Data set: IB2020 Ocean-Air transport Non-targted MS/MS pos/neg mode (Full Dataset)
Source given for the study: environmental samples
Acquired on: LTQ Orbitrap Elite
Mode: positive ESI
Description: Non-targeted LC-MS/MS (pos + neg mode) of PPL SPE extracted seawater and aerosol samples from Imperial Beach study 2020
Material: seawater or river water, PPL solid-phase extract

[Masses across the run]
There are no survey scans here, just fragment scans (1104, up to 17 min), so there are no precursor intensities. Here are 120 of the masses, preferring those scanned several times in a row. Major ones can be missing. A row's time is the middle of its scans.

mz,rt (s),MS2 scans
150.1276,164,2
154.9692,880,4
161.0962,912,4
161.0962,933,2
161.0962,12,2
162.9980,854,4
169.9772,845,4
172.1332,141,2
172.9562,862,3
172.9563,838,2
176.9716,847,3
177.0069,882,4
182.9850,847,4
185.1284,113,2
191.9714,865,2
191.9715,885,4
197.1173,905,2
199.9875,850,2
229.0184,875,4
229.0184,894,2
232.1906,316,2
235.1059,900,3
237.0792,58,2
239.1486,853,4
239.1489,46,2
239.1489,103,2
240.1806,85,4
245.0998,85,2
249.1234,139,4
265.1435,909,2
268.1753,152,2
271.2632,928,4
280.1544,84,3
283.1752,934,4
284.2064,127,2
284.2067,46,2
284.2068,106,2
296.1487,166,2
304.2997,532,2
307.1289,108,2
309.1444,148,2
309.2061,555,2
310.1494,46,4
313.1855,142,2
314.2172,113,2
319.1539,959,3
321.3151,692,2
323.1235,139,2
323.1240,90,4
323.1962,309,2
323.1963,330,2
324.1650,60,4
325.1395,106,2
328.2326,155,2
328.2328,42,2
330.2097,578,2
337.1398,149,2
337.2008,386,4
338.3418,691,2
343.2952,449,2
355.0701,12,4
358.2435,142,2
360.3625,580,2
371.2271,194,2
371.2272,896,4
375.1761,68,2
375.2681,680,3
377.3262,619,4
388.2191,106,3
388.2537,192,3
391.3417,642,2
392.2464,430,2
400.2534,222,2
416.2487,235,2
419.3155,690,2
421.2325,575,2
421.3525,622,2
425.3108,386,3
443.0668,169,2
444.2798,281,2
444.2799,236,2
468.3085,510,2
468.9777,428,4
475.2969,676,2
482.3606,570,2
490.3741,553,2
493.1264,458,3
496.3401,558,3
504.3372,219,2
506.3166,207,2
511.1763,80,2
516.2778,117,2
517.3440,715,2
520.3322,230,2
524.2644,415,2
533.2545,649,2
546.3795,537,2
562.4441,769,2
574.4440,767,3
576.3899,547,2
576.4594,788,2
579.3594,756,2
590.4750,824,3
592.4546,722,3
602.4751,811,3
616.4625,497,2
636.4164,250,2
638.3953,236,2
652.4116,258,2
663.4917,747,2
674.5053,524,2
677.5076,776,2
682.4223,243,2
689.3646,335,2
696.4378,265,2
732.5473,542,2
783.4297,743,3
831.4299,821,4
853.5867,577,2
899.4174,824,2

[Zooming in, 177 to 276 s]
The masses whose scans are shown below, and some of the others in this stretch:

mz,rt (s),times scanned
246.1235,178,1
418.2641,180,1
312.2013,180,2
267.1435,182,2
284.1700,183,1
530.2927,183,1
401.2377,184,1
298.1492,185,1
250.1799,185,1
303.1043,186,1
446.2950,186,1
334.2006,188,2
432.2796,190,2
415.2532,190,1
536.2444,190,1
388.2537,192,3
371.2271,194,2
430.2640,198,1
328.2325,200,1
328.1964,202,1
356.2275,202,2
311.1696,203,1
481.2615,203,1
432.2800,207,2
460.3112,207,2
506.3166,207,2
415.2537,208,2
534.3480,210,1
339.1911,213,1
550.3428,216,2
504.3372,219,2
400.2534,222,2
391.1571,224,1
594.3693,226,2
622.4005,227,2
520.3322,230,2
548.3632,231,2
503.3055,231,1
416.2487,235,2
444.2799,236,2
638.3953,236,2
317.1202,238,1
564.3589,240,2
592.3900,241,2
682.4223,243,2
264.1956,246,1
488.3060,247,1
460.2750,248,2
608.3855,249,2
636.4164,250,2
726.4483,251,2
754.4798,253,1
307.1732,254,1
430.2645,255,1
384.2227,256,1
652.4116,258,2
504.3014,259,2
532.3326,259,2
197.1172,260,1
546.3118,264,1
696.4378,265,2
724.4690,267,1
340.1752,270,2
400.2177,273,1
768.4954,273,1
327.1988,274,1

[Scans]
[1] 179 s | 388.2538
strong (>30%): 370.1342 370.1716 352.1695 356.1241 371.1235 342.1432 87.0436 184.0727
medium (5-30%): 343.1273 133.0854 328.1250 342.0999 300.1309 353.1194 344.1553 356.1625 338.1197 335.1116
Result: Low-mass fragments fit 133.0854 C6H13O3+, 87.0436 C4H7O2+. Commonly read as 133.0854 (polyethylene glycol unit), though other structures fit.

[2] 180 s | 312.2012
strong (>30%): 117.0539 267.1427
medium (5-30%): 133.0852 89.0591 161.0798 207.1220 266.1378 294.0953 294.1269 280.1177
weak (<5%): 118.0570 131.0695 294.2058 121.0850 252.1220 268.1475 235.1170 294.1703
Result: C13H30NO7+; most likely C13H26O7 as [M+NH4]+. No structure assigned. (p = 0.89).
Assigned peaks:
- m/z 89.0591 C4H9O2+
- m/z 117.0539 C5H9O3+
- m/z 133.0852 C6H13O3+
- m/z 161.0798 C7H13O4+
- m/z 207.1220 C9H19O5+
- m/z 267.1427 C11H23O7+ loss of C2H7N
Candidates for C13H26O7 [M+NH4]+, with the chance of each:
- 0.08 CCOCCOCCOCCOCCOCC(=O)OC
- 0.07 CCOC(=O)CCOCCOCCOCCOCCO
- 0.85 other

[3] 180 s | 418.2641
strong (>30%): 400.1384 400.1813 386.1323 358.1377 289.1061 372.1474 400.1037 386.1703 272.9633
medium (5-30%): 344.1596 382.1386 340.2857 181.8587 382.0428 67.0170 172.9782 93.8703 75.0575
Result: The ion is C17H40NO10+. A better scan would help confirm this.

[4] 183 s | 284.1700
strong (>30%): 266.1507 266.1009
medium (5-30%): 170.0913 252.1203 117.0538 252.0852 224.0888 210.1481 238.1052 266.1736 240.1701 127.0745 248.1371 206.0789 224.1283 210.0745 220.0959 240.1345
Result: The ion is C11H26NO7+. A better scan would help confirm this.

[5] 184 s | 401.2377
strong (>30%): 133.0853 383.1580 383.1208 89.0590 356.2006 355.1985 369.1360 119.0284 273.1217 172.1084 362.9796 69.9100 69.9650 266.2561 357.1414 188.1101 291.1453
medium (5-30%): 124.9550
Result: The ion is C17H37O10+. A better scan would help confirm this.

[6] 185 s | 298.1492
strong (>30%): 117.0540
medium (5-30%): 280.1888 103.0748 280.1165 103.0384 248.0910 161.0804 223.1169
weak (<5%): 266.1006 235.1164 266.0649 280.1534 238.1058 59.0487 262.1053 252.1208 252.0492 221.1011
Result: [M+NH4]+ of C11H20O8; best candidate, uncertain: COC(=O)COCCOCCOCCOCC(=O)O. (p = 0.54). Class: Carboxylic acids and derivatives.
Assigned peaks:
- m/z 103.0384 C4H7O3+
- m/z 103.0748 C5H11O2+
- m/z 117.0540 C5H9O3+
- m/z 161.0804 C7H13O4+
- m/z 223.1169 C9H19O6+ loss of C2H5NO2
- m/z 235.1164 C10H19O6+ loss of CH5NO2
Candidates for C11H20O8 [M+NH4]+, with the chance of each:
- 0.54 COC(=O)COCCOCCOCCOCC(=O)O
- 0.46 other

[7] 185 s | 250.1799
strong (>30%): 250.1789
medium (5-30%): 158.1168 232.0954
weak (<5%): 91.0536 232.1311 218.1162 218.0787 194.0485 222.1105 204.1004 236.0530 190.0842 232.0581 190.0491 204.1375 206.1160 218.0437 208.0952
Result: The ion is C15H24NO2+. A better scan would help confirm this.

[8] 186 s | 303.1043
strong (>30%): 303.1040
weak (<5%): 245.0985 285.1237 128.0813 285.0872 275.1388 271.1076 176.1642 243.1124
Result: Comes out with scan 6, and the two masses fit one molecule, C11H20O8, as [M+NH4]+ there and [M+Na]+ here. So this ion is probably C11H20NaO8+.

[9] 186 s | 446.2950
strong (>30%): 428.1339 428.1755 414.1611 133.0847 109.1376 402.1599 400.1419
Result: The ion is C19H44NO10+. A better scan would help confirm this.

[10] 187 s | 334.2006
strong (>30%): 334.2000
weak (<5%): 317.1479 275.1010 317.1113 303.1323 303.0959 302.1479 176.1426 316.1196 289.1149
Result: The ion is C19H28NO4+. A better scan would help confirm this.

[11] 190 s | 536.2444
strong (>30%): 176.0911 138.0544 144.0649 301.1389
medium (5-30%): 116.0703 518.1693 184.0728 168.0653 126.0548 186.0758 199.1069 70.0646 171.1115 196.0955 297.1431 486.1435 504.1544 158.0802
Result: Low-mass fragments fit 168.0653 C8H10NO3+, 158.0802 C7H12NO3+, 144.0649 C6H10NO3+, 138.0544 C7H8NO2+, 126.0548 C6H8NO2+, 116.0703 C5H10NO2+, 70.0646 C4H8N+.

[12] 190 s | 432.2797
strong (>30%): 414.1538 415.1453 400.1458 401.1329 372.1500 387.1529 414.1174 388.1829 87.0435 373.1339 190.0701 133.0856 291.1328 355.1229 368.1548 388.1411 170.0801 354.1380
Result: Best ion formula, uncertain: C18H42NO10+. A better scan would help confirm this.

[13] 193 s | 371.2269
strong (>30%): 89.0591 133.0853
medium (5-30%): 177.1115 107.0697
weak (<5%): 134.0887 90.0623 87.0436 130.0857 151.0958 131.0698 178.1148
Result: [M+H]+ of C16H34O9; best candidate, uncertain: Octaethylene glycol, OCCOCCOCCOCCOCCOCCOCCOCCO. (p = 0.57).
Assigned peaks:
- m/z 89.0591 C4H9O2+
- m/z 107.0697 C4H11O3+
- m/z 133.0853 C6H13O3+
- m/z 177.1115 C8H17O4+
Candidates for C16H34O9 [M+H]+, with the chance of each:
- 0.57 Octaethylene glycol, OCCOCCOCCOCCOCCOCCOCCOCCO
- 0.43 other

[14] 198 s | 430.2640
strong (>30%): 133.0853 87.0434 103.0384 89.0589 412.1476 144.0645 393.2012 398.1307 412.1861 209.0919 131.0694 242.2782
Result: The ion is C18H40NO10+. A better scan would help confirm this. (p = 0.98).
Assigned peaks:
- m/z 87.0434 C4H7O2+
- m/z 89.0589 C4H9O2+
- m/z 103.0384 C4H7O3+
- m/z 131.0694 C6H11O3+
- m/z 133.0853 C6H13O3+

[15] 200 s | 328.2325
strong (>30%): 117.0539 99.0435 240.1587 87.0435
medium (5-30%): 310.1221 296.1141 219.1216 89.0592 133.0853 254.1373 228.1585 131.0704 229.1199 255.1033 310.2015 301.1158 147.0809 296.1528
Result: Best ion formula, uncertain: C14H34NO7+. A better scan would help confirm this.

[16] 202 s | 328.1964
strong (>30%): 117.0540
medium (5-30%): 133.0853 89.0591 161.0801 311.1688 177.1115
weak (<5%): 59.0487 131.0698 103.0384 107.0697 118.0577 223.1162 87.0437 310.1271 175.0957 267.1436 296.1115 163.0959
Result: Likely COC(=O)COCCOCCOCCOCCOCCO (C13H26O8, [M+NH4]+). (p = 0.73).
Assigned peaks:
- m/z 89.0591 C4H9O2+ (*CCOCCO)
- m/z 117.0540 C5H9O3+
- m/z 133.0853 C6H13O3+ (*CCOCCOCCO)
- m/z 161.0801 C7H13O4+
- m/z 177.1115 C8H17O4+ (*CCOCCOCCOCCO)
- m/z 311.1688 C13H27O8+ loss of NH3
Candidates for C13H26O8 [M+NH4]+, with the chance of each:
- 0.73 COC(=O)COCCOCCOCCOCCOCCO
- 0.27 other

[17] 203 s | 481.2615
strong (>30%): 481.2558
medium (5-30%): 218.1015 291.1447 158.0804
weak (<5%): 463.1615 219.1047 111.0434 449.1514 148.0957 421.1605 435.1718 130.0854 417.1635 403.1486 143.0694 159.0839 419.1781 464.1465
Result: Low-mass fragments fit 158.0804 C7H12NO3+, 148.0957 C6H14NO3+, 143.0694 C7H11O3+, 130.0854 C6H12NO2+, 111.0434 C6H7O2+.

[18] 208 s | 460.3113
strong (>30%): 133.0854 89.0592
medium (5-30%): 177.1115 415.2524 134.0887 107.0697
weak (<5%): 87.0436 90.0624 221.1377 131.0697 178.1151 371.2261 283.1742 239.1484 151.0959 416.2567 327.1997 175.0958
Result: [M+NH4]+ of C20H42O10; best candidate, uncertain: PEG-10EO, CCOCCOCCOCCOCCOCCOCCOCCOCCOCCO. (p = 0.55).
Assigned peaks:
- m/z 89.0592 C4H9O2+
- m/z 107.0697 C4H11O3+
- m/z 133.0854 C6H13O3+
- m/z 177.1115 C8H17O4+
- m/z 415.2524 C18H39O10+ loss of C2H7N
Candidates for C20H42O10 [M+NH4]+, with the chance of each:
- 0.55 PEG-10EO, CCOCCOCCOCCOCCOCCOCCOCCOCCOCCO
- 0.45 other

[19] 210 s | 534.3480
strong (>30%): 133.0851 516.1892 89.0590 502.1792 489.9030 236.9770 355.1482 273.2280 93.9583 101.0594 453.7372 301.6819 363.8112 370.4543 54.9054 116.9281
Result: Best ion formula, uncertain: C23H52NO12+.

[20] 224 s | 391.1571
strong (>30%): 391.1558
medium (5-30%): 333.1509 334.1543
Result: C15H28NaO10+; most likely C15H28O10 as [M+Na]+. No structure assigned. (p = 0.97).
Assigned peaks:
- m/z 333.1509 C13H26NaO8+ loss of C2H2O2
- m/z 391.1558 precursor
Candidates for C15H28O10 [M+Na]+, with the chance of each:
- 0.43 COC(=O)COCCOCCOCCOCCOCCOCC(=O)O
- 0.57 other

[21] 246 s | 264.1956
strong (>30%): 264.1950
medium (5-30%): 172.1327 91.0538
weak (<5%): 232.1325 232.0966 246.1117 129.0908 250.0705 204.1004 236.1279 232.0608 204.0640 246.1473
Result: Best ion formula, uncertain: C16H26NO2+. (p = 0.81).
Assigned peaks:
- m/z 91.0538 C7H7+
- m/z 129.0908 C7H13O2+
- m/z 172.1327 C9H18NO2+ loss of C7H8
- m/z 264.1950 precursor

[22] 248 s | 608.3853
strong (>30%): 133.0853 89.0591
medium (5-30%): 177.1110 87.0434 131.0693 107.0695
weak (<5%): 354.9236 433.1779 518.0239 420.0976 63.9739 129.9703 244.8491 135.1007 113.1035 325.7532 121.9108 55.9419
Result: Best structure, with high confidence: HO-PEG13-OH, OCCOCCOCCOCCOCCOCCOCCOCCOCCOCCOCCOCCOCCO (C26H54O14, [M+NH4]+). (p = 0.95).
Assigned peaks:
- m/z 87.0434 C4H7O2+
- m/z 89.0591 C4H9O2+ (*CCOCCO)
- m/z 107.0695 C4H11O3+ (*OCCOCCO)
- m/z 131.0693 C6H11O3+
- m/z 133.0853 C6H13O3+ (*CCOCCOCCO)
- m/z 177.1110 C8H17O4+ (*CCOCCOCCOCCO)
Candidates for C26H54O14 [M+NH4]+, with the chance of each:
- 0.95 HO-PEG13-OH, OCCOCCOCCOCCOCCOCCOCCOCCOCCOCCOCCOCCOCCO
- 0.05 other

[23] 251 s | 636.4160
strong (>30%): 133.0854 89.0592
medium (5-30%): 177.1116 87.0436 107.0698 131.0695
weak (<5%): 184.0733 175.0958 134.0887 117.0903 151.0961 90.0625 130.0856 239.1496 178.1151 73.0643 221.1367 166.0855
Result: C28H62NO14+; most likely C28H58O14 as [M+NH4]+. No structure assigned. (p = 0.94).
Assigned peaks:
- m/z 87.0436 C4H7O2+
- m/z 89.0592 C4H9O2+
- m/z 107.0698 C4H11O3+
- m/z 131.0695 C6H11O3+
- m/z 133.0854 C6H13O3+
- m/z 177.1116 C8H17O4+
Candidates for C28H58O14 [M+NH4]+, with the chance of each:
- 0.19 CCOCCOCCOCCOCCOCCOCCOCCOCCOCCOCCOCCOCCOCCO
- 0.13 OCCOCCOCCOCCOCCOCCOCCCCOCCOCCOCCOCCOCCOCCO (in silico)
- 0.68 other

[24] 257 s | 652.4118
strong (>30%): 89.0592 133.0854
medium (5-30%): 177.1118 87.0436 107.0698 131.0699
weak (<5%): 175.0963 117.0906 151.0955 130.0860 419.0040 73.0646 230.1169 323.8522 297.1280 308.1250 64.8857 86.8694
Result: [M+NH4]+ of C28H58O15. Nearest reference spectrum HO-PEG14-OH, OCCOCCOCCOCCOCCOCCOCCOCCOCCOCCOCCOCCOCCOCCO; the fit is partial, so an isomer is as likely.
Assigned peaks:
- m/z 73.0646 C4H9O+
- m/z 87.0436 C4H7O2+
- m/z 89.0592 C4H9O2+
- m/z 117.0906 C6H13O2+
- m/z 131.0699 C6H11O3+
- m/z 133.0854 C6H13O3+
- m/z 175.0963 C8H15O4+
- m/z 177.1118 C8H17O4+

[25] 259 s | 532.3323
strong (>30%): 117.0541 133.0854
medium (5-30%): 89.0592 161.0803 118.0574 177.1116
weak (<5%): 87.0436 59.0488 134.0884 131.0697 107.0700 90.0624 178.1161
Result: C23H50NO12+; most likely C23H46O12 as [M+NH4]+. No structure assigned. (p = 0.99).
Assigned peaks:
- m/z 89.0592 C4H9O2+
- m/z 117.0541 C5H9O3+
- m/z 133.0854 C6H13O3+
- m/z 161.0803 C7H13O4+
- m/z 177.1116 C8H17O4+

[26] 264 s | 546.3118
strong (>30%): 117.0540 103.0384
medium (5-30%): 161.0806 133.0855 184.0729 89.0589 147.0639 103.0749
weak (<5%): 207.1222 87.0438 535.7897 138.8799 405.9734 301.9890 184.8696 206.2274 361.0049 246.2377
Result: C23H48NO13+; most likely C23H44O13 as [M+NH4]+. No structure assigned. (p = 0.97).
Assigned peaks:
- m/z 87.0438 C4H7O2+
- m/z 89.0589 C4H9O2+
- m/z 103.0384 C4H7O3+
- m/z 103.0749 C5H11O2+
- m/z 117.0540 C5H9O3+
- m/z 133.0855 C6H13O3+
- m/z 147.0639 C6H11O4+
- m/z 161.0806 C7H13O4+
- m/z 207.1222 C9H19O5+
Candidates for C23H44O13 [M+NH4]+, with the chance of each:
- 0.13 CCOC(=O)COCCOCCOCCOCCOCCOCCOCCOCCOCC(=O)OC (in silico)
- 0.08 COC(=O)CCOCCOCCOCCOCCOCCOCCOCCOCCOCC(=O)OC
- 0.06 COC(=O)COCCOCCOCCOCCOCCOCCOCCOCCOCCOC(C)=O
- 0.04 CCOC(=O)CCOCCOCCOCCOCCOCCOCCOCCOCCOCC(=O)O
- 0.03 COC(=O)CCOCCOCCOCCOCCOCCOCCOCCOCCOCCC(=O)O
- 0.66 other

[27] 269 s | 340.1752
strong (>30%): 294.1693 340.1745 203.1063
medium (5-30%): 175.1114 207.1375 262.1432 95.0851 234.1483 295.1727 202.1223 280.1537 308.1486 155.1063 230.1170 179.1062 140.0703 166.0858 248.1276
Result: C17H26NO6+; most likely C17H25NO6 as [M+H]+. No structure assigned. (p = 0.98).
Assigned peaks:
- m/z 95.0851 C7H11+
- m/z 140.0703 C7H10NO2+
- m/z 155.1063 C9H15O2+
- m/z 166.0858 C9H12NO2+
- m/z 175.1114 C12H15O+
- m/z 179.1062 C11H15O2+
- m/z 202.1223 C13H16NO+
- m/z 203.1063 C13H15O2+
- m/z 207.1375 C13H19O2+
- m/z 230.1170 C14H16NO2+
- m/z 234.1483 C14H20NO2+
- m/z 248.1276 C14H18NO3+ loss of C3H8O3
- m/z 262.1432 C15H20NO3+ loss of C2H6O3
- m/z 280.1537 C15H22NO4+ loss of C2H4O2
- m/z 294.1693 C16H24NO4+ loss of CH2O2
- m/z 308.1486 C16H22NO5+ loss of CH4O
- m/z 340.1745 precursor

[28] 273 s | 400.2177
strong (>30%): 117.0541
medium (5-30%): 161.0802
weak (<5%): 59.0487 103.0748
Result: C16H34NO10+; most likely C16H30O10 as [M+NH4]+. No structure assigned. (p = 0.98).
Assigned peaks:
- m/z 117.0541 C5H9O3+
- m/z 161.0802 C7H13O4+
Candidates for C16H30O10 [M+NH4]+, with the chance of each:
- 0.47 COC(=O)COCCOCCOCCOCCOCCOCC(=O)OC
- 0.04 O=C(O)CCOCCOCCOCCOCCOCCOCCC(=O)O
- 0.49 other

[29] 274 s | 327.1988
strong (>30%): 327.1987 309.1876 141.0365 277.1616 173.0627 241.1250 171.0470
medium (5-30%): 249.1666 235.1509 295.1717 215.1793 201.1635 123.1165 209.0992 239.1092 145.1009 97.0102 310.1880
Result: The ion is C18H31O3S+. (p = 0.97).
Assigned peaks:
- m/z 97.0102 C5H5S+
- m/z 123.1165 C9H15+
- m/z 141.0365 C7H9OS+
- m/z 145.1009 C11H13+
- m/z 171.0470 C8H11O2S+
- m/z 173.0627 C8H13O2S+
- m/z 201.1635 C15H21+
- m/z 209.0992 C12H17OS+
- m/z 215.1793 C16H23+
- m/z 235.1509 C15H23S+ loss of C3H8O3
- m/z 239.1092 C13H19O2S+ loss of C5H12O
- m/z 241.1250 C13H21O2S+ loss of C5H10O
- m/z 249.1666 C16H25S+ loss of C2H6O3
- m/z 277.1616 C17H25OS+
- m/z 295.1717 C17H27O2S+ loss of CH4O
- m/z 309.1876 C18H29O2S+ loss of H2O
- m/z 327.1987 precursor

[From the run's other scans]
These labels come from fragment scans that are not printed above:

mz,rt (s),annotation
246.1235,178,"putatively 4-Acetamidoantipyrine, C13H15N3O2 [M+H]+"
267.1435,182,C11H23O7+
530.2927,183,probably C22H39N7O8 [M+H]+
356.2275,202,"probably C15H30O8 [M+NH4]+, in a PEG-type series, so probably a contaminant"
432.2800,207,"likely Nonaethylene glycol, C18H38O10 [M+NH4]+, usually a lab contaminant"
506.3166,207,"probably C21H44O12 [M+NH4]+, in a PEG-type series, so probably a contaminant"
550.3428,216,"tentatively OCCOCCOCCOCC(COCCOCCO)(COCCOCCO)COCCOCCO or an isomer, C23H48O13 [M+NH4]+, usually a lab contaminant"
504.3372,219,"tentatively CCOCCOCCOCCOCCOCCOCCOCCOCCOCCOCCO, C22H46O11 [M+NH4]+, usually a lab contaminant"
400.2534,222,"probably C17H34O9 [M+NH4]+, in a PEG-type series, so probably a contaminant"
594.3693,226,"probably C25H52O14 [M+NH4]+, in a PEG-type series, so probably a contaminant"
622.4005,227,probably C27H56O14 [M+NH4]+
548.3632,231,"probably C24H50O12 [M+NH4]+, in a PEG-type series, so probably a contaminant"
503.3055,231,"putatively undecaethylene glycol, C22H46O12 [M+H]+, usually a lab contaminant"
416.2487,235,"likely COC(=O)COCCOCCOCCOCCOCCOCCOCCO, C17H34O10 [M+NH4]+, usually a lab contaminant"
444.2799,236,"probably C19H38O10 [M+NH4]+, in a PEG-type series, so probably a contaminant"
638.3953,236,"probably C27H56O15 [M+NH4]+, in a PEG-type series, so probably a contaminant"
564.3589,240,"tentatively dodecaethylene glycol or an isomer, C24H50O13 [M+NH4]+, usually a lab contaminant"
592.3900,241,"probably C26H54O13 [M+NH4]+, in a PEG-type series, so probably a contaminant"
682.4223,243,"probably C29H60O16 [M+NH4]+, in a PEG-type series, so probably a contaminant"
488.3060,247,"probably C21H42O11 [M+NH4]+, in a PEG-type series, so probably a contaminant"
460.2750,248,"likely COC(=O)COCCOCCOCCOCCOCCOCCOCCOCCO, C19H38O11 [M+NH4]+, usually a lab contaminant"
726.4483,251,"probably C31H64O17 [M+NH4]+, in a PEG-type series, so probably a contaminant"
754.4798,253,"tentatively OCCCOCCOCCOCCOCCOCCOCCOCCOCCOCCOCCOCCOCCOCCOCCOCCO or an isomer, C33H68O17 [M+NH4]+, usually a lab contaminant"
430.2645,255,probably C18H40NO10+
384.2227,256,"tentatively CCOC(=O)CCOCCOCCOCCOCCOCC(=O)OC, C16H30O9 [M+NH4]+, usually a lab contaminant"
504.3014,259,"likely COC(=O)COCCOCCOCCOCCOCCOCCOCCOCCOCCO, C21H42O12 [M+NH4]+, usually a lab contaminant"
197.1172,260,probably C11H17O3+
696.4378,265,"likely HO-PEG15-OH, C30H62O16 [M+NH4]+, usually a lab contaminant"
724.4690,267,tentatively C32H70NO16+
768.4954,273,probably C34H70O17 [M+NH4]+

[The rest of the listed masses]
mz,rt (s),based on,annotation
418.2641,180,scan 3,probably C17H40NO10+
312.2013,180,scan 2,"probably C13H26O7 [M+NH4]+, in a PEG-type series, so probably a contaminant"
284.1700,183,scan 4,"probably C11H26NO7+, in a PEG-type series, so probably a contaminant"
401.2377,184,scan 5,probably C17H37O10+
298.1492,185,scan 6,"tentatively COC(=O)COCCOCCOCCOCC(=O)O, C11H20O8 [M+NH4]+, usually a lab contaminant"
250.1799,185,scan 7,probably C15H24NO2+
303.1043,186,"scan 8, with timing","probably [M+Na]+ of the molecule that gives 298.1492 (tentatively COC(=O)COCCOCCOCCOCC(=O)O), usually a lab contaminant"
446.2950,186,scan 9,probably C19H44NO10+
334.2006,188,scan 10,probably C19H28NO4+
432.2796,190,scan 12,tentatively C18H42NO10+
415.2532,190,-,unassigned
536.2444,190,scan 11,unassigned
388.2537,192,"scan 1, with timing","probably [M+NH4]+ of the molecule that gives 371.2271 (tentatively Octaethylene glycol), usually a lab contaminant"
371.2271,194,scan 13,"tentatively Octaethylene glycol, C16H34O9 [M+H]+, usually a lab contaminant"
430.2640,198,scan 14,probably C18H40NO10+
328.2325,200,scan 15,"tentatively C14H34NO7+, in a PEG-type series, so probably a contaminant"
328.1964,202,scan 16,"likely COC(=O)COCCOCCOCCOCCOCCO, C13H26O8 [M+NH4]+, usually a lab contaminant"
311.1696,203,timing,"probably [M+H]+ of the molecule that gives 328.1964 (likely COC(=O)COCCOCCOCCOCCOCCO), usually a lab contaminant"
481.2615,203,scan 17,unassigned
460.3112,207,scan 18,"tentatively PEG-10EO, C20H42O10 [M+NH4]+, usually a lab contaminant"
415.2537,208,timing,"probably [M+H]+ of the molecule that gives 432.2800 (likely Nonaethylene glycol), usually a lab contaminant"
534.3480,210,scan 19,tentatively C23H52NO12+
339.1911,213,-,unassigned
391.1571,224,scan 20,probably C15H28O10 [M+Na]+
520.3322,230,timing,"probably [M+NH4]+ of the molecule that gives 503.3055 (putatively undecaethylene glycol), usually a lab contaminant"
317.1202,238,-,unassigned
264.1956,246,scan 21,tentatively C16H26NO2+
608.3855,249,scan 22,"HO-PEG13-OH, C26H54O14 [M+NH4]+, usually a lab contaminant"
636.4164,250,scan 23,"probably C28H58O14 [M+NH4]+, in a PEG-type series, so probably a contaminant"
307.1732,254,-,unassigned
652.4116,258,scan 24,"tentatively HO-PEG14-OH or an isomer, C28H58O15 [M+NH4]+, usually a lab contaminant"
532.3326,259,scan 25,"probably C23H46O12 [M+NH4]+, in a PEG-type series, so probably a contaminant"
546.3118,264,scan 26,probably C23H44O13 [M+NH4]+
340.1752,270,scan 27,probably C17H25NO6 [M+H]+
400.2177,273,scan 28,probably C16H30O10 [M+NH4]+
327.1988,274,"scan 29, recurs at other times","C18H31O3S+ (perhaps background, or a peak's tail)"

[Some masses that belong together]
- At 185 s, 2 masses probably come from one molecule, tentatively COC(=O)COCCOCCOCCOCC(=O)O (C11H20O8), usually a lab contaminant: 298.1492 [M+NH4]+ and 303.1043 [M+Na]+.
- At 194 s, 2 masses probably come from one molecule, tentatively Octaethylene glycol (C16H34O9), usually a lab contaminant: 371.2271 [M+H]+ and 388.2537 [M+NH4]+.
- At 202 s, 2 masses probably come from one molecule, likely COC(=O)COCCOCCOCCOCCOCCO (C13H26O8), usually a lab contaminant: 328.1964 [M+NH4]+ and 311.1696 [M+H]+.
- At 207 s, 2 masses probably come from one molecule, likely Nonaethylene glycol (C18H38O10), usually a lab contaminant: 432.2800 [M+NH4]+ and 415.2537 [M+H]+.
- At 231 s, 2 masses probably come from one molecule, putatively undecaethylene glycol (C22H46O12), usually a lab contaminant: 503.3055 [M+H]+ and 520.3322 [M+NH4]+.